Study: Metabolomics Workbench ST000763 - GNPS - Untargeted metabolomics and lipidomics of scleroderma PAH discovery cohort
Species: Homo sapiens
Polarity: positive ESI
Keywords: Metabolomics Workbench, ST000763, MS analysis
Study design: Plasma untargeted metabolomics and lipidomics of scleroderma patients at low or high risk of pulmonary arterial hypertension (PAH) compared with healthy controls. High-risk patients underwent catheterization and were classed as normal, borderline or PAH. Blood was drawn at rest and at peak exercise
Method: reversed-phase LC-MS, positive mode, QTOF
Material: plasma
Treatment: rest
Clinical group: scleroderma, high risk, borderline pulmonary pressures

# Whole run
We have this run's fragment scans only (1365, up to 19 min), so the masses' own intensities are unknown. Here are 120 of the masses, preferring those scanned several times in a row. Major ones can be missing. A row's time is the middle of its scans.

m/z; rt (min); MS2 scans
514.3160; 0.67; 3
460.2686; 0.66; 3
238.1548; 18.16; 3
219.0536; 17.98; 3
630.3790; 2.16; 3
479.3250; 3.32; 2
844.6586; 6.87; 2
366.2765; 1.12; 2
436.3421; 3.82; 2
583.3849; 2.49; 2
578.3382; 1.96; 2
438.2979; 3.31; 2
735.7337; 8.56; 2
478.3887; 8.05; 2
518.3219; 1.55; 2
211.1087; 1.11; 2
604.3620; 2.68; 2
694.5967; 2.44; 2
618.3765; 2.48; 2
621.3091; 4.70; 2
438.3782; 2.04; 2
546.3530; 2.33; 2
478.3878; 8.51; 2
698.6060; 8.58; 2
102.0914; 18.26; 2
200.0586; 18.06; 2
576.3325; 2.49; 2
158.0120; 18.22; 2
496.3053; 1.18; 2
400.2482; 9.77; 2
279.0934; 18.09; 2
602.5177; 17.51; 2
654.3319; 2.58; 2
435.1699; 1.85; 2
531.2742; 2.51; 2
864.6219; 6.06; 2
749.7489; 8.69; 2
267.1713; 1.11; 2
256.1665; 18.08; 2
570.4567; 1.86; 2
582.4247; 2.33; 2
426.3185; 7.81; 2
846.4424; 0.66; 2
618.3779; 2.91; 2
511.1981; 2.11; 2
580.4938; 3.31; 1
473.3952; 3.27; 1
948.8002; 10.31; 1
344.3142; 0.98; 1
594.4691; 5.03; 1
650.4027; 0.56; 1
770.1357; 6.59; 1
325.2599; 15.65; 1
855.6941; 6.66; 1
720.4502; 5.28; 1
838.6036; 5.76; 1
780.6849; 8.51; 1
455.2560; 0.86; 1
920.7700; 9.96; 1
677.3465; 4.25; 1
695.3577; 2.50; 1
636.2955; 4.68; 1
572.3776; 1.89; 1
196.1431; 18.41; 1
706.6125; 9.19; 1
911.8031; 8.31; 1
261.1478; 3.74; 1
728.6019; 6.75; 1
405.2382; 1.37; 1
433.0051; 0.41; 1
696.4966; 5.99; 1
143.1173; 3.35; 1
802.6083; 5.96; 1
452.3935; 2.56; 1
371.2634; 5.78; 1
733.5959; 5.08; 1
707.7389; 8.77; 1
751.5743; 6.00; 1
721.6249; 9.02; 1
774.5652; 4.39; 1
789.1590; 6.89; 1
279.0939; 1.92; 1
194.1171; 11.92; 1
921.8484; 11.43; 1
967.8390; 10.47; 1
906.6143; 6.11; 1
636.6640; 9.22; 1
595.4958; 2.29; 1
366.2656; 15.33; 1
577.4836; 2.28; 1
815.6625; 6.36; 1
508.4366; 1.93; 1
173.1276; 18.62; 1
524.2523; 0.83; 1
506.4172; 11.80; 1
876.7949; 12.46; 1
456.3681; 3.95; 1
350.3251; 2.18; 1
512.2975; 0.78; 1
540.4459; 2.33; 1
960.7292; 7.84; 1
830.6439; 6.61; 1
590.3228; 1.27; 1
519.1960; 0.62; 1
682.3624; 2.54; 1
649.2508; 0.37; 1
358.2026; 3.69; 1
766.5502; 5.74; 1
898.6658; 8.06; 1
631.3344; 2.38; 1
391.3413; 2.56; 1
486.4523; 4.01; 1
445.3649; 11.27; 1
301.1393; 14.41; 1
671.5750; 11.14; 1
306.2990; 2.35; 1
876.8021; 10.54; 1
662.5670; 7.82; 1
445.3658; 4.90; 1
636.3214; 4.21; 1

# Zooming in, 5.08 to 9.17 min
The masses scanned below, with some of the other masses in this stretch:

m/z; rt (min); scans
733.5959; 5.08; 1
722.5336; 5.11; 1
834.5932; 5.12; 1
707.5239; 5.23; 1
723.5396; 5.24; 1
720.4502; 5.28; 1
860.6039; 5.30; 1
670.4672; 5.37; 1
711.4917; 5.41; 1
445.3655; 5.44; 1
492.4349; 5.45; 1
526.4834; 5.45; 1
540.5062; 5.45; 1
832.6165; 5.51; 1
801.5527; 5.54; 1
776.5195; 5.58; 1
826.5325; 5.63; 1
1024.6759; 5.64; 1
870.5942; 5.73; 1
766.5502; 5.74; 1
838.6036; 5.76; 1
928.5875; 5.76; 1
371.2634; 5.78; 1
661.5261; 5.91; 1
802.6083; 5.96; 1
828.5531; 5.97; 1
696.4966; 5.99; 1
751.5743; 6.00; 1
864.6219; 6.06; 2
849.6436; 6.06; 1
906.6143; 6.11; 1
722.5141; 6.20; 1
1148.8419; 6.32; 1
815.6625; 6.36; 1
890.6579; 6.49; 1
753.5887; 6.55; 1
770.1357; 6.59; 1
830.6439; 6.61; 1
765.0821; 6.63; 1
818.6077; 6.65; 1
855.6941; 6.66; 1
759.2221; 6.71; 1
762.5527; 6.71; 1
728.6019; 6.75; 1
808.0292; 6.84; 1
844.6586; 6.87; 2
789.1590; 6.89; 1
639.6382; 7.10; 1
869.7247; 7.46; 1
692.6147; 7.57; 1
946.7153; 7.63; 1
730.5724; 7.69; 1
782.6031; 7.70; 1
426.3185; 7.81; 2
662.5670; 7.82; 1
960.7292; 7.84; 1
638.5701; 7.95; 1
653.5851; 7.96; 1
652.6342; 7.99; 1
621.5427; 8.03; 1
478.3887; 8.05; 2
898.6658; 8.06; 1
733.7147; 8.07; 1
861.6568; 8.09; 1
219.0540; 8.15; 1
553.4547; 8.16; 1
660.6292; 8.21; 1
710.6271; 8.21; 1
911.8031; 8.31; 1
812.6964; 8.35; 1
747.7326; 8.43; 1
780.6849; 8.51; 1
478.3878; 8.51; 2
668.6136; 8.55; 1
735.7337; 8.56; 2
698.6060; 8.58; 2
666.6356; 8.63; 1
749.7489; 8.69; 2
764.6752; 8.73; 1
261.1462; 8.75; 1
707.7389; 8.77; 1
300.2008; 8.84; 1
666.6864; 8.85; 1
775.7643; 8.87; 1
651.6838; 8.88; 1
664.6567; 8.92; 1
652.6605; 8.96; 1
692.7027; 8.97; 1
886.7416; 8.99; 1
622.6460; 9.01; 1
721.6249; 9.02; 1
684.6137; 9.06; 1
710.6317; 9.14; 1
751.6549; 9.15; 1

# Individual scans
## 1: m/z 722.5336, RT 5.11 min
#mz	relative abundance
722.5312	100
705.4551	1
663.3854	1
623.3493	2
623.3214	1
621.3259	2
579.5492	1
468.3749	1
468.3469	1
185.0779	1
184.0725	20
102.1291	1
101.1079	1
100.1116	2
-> Likely formula C38H76NO9P ([M+H]+, ion C38H77NO9P+).
Peak formulas, by exact mass: 100.1116 = C6H14N+ | 184.0725 = C5H15NO4P+ | 468.3469 = C23H51NO6P+ | 722.5312 = precursor

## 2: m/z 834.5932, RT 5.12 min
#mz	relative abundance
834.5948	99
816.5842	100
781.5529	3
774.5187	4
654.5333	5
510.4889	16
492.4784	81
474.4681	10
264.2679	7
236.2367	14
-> Tentatively the lipid Hex2Cer 32:1;O2 (C44H83NO13, [M+H]+).
Peak formulas, by exact mass: 236.2367 = C16H30N+ | 264.2679 = C18H34N+ | 474.4681 = C32H60NO+ | 492.4784 = C32H62NO2+ | 510.4889 = C32H64NO3+ | 654.5333 = C38H72NO7+ | 816.5842 = C44H82NO12+ | 834.5948 = precursor

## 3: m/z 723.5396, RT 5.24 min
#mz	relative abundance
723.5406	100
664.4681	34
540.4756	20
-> Tentatively the lipid SM 34:2;O2 (C39H77N2O6P, [M+Na]+).
Peak formulas, by exact mass: 664.4681 = C36H68NNaO6P+ | 723.5406 = precursor

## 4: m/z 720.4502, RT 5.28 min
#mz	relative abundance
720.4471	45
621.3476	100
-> Formula candidates: C36H66NO13+, score 0.09.

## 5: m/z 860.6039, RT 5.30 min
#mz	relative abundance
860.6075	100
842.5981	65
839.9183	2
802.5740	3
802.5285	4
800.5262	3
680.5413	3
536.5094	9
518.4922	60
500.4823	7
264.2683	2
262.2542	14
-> Tentatively the lipid Hex2Cer 34:2;O2 (C46H85NO13, [M+H]+).
Peak formulas, by exact mass: 262.2542 = C18H32N+ | 500.4823 = C34H62NO+ | 518.4922 = C34H64NO2+ | 802.5285 = C42H76NO13+ | 842.5981 = C46H84NO12+ | 860.6075 = precursor

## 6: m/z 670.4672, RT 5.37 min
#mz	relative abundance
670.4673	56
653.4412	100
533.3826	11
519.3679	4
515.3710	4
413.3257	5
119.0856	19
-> Likely formula C40H60O7 ([M+NH4]+, ion C40H64NO7+).
Peak formulas, by exact mass: 119.0856 = C9H11+ | 413.3257 = C24H45O5+ | 519.3679 = C31H51O6+ | 533.3826 = C32H53O6+ | 653.4412 = C40H61O7+ | 670.4673 = precursor

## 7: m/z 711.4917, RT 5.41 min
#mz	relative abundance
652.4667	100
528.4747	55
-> Ion formula probably C42H67N2O7+. Another ion of the same compound would help confirm this.
Peak formulas, by exact mass: 652.4667 = C41H64O6+•

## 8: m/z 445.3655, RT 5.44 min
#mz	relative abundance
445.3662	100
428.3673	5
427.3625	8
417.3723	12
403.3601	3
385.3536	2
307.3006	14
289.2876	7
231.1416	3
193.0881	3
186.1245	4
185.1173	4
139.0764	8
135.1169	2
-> Ion formula probably C29H49O3+. This scan alone may not settle the call.
Peak formulas, by exact mass: 135.1169 = C10H15+ | 139.0764 = C8H11O2+ | 185.1173 = C10H17O3+ | 289.2876 = C21H37+ | 307.3006 = C21H39O+ | 417.3723 = C28H49O2+ | 428.3673 = C29H48O2+• | 445.3662 = precursor

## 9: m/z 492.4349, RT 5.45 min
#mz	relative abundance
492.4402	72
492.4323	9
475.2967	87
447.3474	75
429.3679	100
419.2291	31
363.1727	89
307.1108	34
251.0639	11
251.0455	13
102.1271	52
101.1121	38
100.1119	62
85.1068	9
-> Small ions: 102.1271 C6H16N+, 100.1119 C6H14N+.

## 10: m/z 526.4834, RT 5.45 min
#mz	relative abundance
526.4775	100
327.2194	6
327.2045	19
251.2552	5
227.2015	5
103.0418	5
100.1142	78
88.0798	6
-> The ion is C32H64NO4+. This scan alone may not settle the call.

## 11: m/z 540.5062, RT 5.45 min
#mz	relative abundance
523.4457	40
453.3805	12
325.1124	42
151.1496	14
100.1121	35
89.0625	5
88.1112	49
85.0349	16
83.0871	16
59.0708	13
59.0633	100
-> Small ions: 100.1121 C6H14N+, 88.1112 C5H14N+.

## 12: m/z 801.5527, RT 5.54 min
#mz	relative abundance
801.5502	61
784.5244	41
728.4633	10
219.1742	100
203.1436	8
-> Tentatively Irganox 3114, CC(C)(C)c1cc(Cn2c(=O)n(Cc3cc(C(C)(C)C)c(O)c(C(C)(C)C)c3)c(=O)n(Cc3cc(C(C)(C)C)c(O)c(C(C)(C)C)c3)c2=O)cc(C(C)(C)C)c1O (C48H69N3O6, [M+NH4]+). Class: Benzene and substituted derivatives.
Structure candidates for C48H69N3O6 [M+NH4]+, most likely first: Irganox 3114, CC(C)(C)c1cc(Cn2c(=O)n(Cc3cc(C(C)(C)C)c(O)c(C(C)(C)C)c3)c(=O)n(Cc3cc(C(C)(C)C)c(O)c(C(C)(C)C)c3)c2=O)cc(C(C)(C)C)c1O, p=0.66 | something else, p=0.34
Peak formulas, by exact mass: 203.1436 = C14H19O+ | 219.1742 = C15H23O+ | 728.4633 = C44H62N3O6+ | 784.5244 = C48H70N3O6+ | 801.5502 = precursor

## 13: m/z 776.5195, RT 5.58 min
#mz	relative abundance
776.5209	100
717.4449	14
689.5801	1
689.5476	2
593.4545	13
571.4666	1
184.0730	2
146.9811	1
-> Tentatively the lipid PC 36:7 (C44H74NO8P, [M+H]+).
Peak formulas, by exact mass: 184.0730 = C5H15NO4P+ | 717.4449 = C41H66O8P+ | 776.5209 = precursor

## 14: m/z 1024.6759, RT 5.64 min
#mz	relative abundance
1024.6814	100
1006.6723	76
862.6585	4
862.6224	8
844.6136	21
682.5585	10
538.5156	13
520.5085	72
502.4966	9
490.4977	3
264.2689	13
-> Likely formula C52H97NO18 ([M+H]+, ion C52H98NO18+). Class: Sphingolipids.
Structure candidates for C52H97NO18 [M+H]+, most likely first: CCCCCCCCCCCCCC=CC(O)C(COC1OC(CO)C(OC2OC(CO)C(OC3OC(CO)C(O)C(O)C3O)C(O)C2O)C(O)C1O)NC(=O)CCCCCCCCCCCCCCC, p=0.27 | iGb3Cer d18:1/16:0, CCCCCCCCCCCCCC=CC(O)C(COC1OC(CO)C(OC2OC(CO)C(O)C(OC3OC(CO)C(O)C(O)C3O)C2O)C(O)C1O)NC(=O)CCCCCCCCCCCCCCC, p=0.07 | CCCCCCCCCCCCCC=CC(O)C(COC1OC(COC2OC(COC3OC(CO)C(O)C(O)C3O)C(O)C(O)C2O)C(O)C(O)C1O)NC(=O)CCCCCCCCCCCCCCC, p=0.04 | something else, p=0.62
Peak formulas, by exact mass: 264.2689 = C18H34N+ | 502.4966 = C34H64NO+ | 682.5585 = C40H76NO7+ | 844.6136 = C46H86NO12+ | 862.6224 = C46H88NO13+ | 862.6585 = C47H92NO12+ | 1006.6723 = C52H96NO17+ | 1024.6814 = precursor

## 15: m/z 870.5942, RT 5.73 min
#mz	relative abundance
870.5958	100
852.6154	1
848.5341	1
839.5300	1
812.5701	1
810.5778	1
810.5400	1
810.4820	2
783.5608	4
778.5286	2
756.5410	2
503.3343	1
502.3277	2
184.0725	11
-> Ion formula probably C51H85NO8P+.
Peak formulas, by exact mass: 184.0725 = C5H15NO4P+ | 502.3277 = C26H49NO6P+ | 810.5400 = C48H77NO7P+ | 810.5778 = C49H81NO6P+ | 870.5958 = precursor

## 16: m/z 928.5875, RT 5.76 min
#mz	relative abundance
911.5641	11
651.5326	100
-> Tentatively the lipid PI 40:6 (C49H83O13P, [M+NH4]+).
Peak formulas, by exact mass: 911.5641 = C49H84O13P+

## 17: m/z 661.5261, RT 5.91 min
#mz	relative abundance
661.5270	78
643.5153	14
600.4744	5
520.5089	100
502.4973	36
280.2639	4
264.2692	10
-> Probably PE-Cer 34:1;O2, C36H73N2O6P, as [M+H]+.
Peak formulas, by exact mass: 264.2692 = C18H34N+ | 280.2639 = C18H34NO+ | 502.4973 = C34H64NO+ | 520.5089 = C34H66NO2+ | 600.4744 = C34H67NO5P+ | 643.5153 = C36H72N2O5P+ | 661.5270 = precursor

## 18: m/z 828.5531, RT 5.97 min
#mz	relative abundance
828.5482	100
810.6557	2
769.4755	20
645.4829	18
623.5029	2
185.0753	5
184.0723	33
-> Ion formula probably C46H80NNaO8P+. Class: Glycerophospholipids.
Peak formulas, by exact mass: 769.4755 = C43H71NaO8P+ | 828.5482 = precursor

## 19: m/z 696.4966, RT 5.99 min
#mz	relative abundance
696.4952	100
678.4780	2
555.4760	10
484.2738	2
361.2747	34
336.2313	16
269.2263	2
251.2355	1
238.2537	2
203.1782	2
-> Tentatively the lipid PE O-34:5 (C39H70NO7P, [M+H]+).
Peak formulas, by exact mass: 203.1782 = C15H23+ | 238.2537 = C16H32N+ | 269.2263 = C20H29+ | 361.2747 = C23H37O3+ | 555.4760 = C37H63O3+ | 696.4952 = precursor

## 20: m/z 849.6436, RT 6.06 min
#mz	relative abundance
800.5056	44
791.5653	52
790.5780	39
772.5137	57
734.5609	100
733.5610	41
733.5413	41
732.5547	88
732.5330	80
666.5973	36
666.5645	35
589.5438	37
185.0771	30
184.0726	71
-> Ion formula probably C47H91N2NaO7P+. Another ion of the same compound would help confirm this.
Peak formulas, by exact mass: 791.5653 = C43H81N2NaO7P+

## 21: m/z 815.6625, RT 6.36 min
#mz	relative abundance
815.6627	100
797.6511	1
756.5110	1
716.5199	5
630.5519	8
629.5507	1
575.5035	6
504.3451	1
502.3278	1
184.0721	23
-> Likely formula C46H88NO7P ([M+NH4]+, ion C46H92N2O7P+).
Peak formulas, by exact mass: 184.0721 = C5H15NO4P+ | 504.3451 = C26H51NO6P+ | 575.5035 = C37H67O4+ | 797.6511 = C46H90N2O6P+ | 815.6627 = precursor

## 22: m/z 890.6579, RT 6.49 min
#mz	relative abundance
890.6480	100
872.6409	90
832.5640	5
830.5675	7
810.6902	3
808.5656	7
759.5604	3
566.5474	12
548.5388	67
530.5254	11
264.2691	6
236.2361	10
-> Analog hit: Hex2Cer 38:1;O2 | [M+H]+ | delta -28.0313 | -C2H4. Formula C48H91NO13, [M+H]+. The link is tentative.
Peak formulas, by exact mass: 236.2361 = C16H30N+ | 264.2691 = C18H34N+ | 872.6409 = C48H90NO12+ | 890.6480 = precursor

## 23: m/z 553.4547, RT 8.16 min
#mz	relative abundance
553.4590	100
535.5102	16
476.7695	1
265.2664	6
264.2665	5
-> Ion formula probably C35H62NaO3+. Another ion of the same compound would help confirm this.

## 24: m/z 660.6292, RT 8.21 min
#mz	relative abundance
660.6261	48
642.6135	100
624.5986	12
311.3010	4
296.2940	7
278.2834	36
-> Ion formula probably C43H82NO3+. This scan alone may not settle the call.

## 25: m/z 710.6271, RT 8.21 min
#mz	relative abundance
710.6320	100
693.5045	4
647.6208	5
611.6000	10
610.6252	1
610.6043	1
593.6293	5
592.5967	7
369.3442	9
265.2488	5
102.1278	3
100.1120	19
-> Small ions: 102.1278 C6H16N+, 100.1120 C6H14N+.

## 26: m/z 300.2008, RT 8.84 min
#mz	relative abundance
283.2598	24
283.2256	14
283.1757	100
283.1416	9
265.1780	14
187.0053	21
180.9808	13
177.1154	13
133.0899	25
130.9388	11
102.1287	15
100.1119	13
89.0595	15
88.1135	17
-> Ion formula probably C12H30NO7+. This spectrum alone may not be enough to confirm it.

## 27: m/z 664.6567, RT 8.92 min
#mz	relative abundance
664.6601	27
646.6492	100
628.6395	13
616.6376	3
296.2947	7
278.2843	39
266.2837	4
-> The ion is C43H86NO3+. Class: Sphingolipids.
Peak formulas, by exact mass: 266.2837 = C18H36N+ | 278.2843 = C19H36N+ | 296.2947 = C19H38NO+ | 628.6395 = C43H82NO+ | 646.6492 = C43H84NO2+ | 664.6601 = precursor

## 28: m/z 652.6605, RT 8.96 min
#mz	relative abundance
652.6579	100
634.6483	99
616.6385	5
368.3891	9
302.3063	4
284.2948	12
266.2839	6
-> Cer 42:0;O2, C42H85NO3, [M+H]+ (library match). Only the total of carbons and double bonds is known. Class: ceramide.
Peak formulas, by exact mass: 266.2839 = C18H36N+ | 284.2948 = C18H38NO+ | 302.3063 = C18H40NO2+ | 368.3891 = C24H50NO+ | 616.6385 = C42H82NO+ | 634.6483 = C42H84NO2+ | 652.6579 = precursor

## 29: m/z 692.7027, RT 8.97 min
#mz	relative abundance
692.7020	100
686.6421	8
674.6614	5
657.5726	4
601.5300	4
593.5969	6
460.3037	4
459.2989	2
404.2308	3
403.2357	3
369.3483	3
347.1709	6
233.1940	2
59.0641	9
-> No confident match or formula.

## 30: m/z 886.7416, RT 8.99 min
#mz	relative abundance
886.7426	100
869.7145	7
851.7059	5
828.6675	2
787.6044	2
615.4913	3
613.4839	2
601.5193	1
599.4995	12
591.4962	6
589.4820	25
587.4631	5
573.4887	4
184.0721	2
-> Ion formula probably C55H100NO7+.
Peak formulas, by exact mass: 573.4887 = C37H65O4+ | 587.4631 = C37H63O5+ | 589.4820 = C37H65O5+ | 591.4962 = C37H67O5+ | 599.4995 = C39H67O4+ | 601.5193 = C39H69O4+ | 613.4839 = C39H65O5+ | 828.6675 = C51H90NO7+ | 886.7426 = precursor

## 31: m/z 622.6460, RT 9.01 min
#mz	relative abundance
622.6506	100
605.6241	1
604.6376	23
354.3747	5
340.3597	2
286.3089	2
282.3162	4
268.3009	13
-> The ion is C41H84NO2+. Class: Fatty Acyls.
Peak formulas, by exact mass: 268.3009 = C18H38N+ | 282.3162 = C19H40N+ | 286.3089 = C18H40NO+ | 354.3747 = C23H48NO+ | 604.6376 = C41H82NO+ | 605.6241 = C41H81O2+ | 622.6506 = precursor

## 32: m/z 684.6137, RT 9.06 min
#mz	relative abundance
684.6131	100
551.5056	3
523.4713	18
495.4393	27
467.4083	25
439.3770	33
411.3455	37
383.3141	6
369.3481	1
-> [M+NH4]+ of TG 38:0, C41H78O6 (rule-based lipid annotation).
Peak formulas, by exact mass: 383.3141 = C23H43O4+ | 411.3455 = C25H47O4+ | 439.3770 = C27H51O4+ | 467.4083 = C29H55O4+ | 495.4393 = C31H59O4+ | 523.4713 = C33H63O4+ | 684.6131 = precursor

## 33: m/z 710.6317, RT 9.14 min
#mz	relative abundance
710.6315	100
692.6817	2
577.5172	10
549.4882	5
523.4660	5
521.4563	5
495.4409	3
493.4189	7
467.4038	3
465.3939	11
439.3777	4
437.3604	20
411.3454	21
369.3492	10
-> triacylglycerol; TG 40:1; C43H80O6; [M+NH4]+.
Peak formulas, by exact mass: 369.3492 = C27H45+ | 411.3454 = C25H47O4+ | 437.3604 = C27H49O4+ | 439.3777 = C27H51O4+ | 465.3939 = C29H53O4+ | 495.4409 = C31H59O4+ | 521.4563 = C33H61O4+ | 549.4882 = C35H65O4+ | 577.5172 = C37H69O4+ | 710.6315 = precursor

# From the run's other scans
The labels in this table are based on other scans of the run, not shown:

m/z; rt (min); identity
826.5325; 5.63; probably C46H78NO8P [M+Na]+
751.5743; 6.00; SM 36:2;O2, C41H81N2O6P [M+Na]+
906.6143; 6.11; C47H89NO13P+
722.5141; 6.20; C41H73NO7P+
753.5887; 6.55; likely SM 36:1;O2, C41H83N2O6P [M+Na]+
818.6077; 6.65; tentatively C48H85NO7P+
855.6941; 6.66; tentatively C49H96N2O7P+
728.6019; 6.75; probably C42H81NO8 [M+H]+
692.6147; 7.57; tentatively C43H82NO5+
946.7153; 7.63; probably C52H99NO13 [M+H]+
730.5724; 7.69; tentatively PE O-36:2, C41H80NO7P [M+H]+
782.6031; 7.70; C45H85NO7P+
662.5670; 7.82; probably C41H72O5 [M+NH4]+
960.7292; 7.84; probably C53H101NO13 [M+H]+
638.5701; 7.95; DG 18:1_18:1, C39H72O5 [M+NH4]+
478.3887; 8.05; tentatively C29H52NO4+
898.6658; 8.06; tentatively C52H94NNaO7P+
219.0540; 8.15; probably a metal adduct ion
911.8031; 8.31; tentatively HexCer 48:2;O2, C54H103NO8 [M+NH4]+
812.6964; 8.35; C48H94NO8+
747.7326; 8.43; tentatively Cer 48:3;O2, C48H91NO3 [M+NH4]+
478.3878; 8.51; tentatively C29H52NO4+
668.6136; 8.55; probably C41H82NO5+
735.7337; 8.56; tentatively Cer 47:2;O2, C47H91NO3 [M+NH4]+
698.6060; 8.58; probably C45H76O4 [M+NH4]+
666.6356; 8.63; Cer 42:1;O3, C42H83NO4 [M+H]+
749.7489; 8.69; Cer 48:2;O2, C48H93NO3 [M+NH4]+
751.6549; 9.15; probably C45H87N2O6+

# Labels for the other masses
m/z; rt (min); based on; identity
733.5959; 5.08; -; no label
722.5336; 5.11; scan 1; probably C38H76NO9P [M+H]+
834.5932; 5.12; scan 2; tentatively Hex2Cer 32:1;O2, C44H83NO13 [M+H]+
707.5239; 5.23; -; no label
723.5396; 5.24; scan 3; tentatively SM 34:2;O2, C39H77N2O6P [M+Na]+
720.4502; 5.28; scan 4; no label
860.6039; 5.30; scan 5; tentatively Hex2Cer 34:2;O2, C46H85NO13 [M+H]+
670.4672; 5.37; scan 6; probably C40H60O7 [M+NH4]+
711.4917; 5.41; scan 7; tentatively C42H67N2O7+
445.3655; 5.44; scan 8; tentatively C29H49O3+
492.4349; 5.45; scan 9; no label
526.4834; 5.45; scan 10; probably C32H64NO4+
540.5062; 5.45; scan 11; no label
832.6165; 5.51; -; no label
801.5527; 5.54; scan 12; tentatively Irganox 3114, C48H69N3O6 [M+NH4]+, usually a lab contaminant
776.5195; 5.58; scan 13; tentatively PC 36:7, C44H74NO8P [M+H]+
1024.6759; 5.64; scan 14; probably C52H97NO18 [M+H]+
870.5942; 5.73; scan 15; tentatively C51H85NO8P+
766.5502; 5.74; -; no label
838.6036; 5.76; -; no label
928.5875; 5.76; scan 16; tentatively PI 40:6, C49H83O13P [M+NH4]+
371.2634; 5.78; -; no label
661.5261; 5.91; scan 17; likely PE-Cer 34:1;O2, C36H73N2O6P [M+H]+
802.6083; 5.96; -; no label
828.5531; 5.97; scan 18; tentatively C46H80NNaO8P+
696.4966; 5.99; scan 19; tentatively PE O-34:5, C39H70NO7P [M+H]+
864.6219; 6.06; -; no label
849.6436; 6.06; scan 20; tentatively C47H91N2NaO7P+
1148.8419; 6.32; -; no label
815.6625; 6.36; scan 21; probably C46H88NO7P [M+NH4]+
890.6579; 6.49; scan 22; probably C48H91NO13 [M+H]+
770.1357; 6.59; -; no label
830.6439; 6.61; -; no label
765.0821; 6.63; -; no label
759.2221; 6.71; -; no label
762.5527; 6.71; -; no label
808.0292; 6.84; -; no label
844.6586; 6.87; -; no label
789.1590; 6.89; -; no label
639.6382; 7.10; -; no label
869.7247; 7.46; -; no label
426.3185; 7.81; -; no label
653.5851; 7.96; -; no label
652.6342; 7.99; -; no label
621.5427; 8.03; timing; probably [M+H]+ of the molecule that gives 638.5701 (DG 18:1_18:1)
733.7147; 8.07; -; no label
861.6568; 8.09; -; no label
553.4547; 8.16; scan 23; tentatively C35H62NaO3+
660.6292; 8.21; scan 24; tentatively C43H82NO3+
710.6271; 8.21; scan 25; no label
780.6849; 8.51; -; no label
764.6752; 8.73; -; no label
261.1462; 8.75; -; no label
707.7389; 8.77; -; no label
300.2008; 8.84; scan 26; tentatively C12H30NO7+
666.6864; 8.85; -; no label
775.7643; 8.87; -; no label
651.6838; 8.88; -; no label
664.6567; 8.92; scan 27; C43H86NO3+
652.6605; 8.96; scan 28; putatively Cer 42:0;O2, C42H85NO3 [M+H]+
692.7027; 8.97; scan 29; no label
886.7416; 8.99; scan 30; tentatively C55H100NO7+
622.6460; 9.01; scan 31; C41H84NO2+
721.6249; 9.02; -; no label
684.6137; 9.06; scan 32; TG 38:0, C41H78O6 [M+NH4]+
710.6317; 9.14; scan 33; TG 40:1, C43H80O6 [M+NH4]+

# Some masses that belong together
- At 7.95 min, 2 masses probably come from one molecule, DG 18:1_18:1 (C39H72O5): 638.5701 [M+NH4]+ and 621.5427 [M+H]+.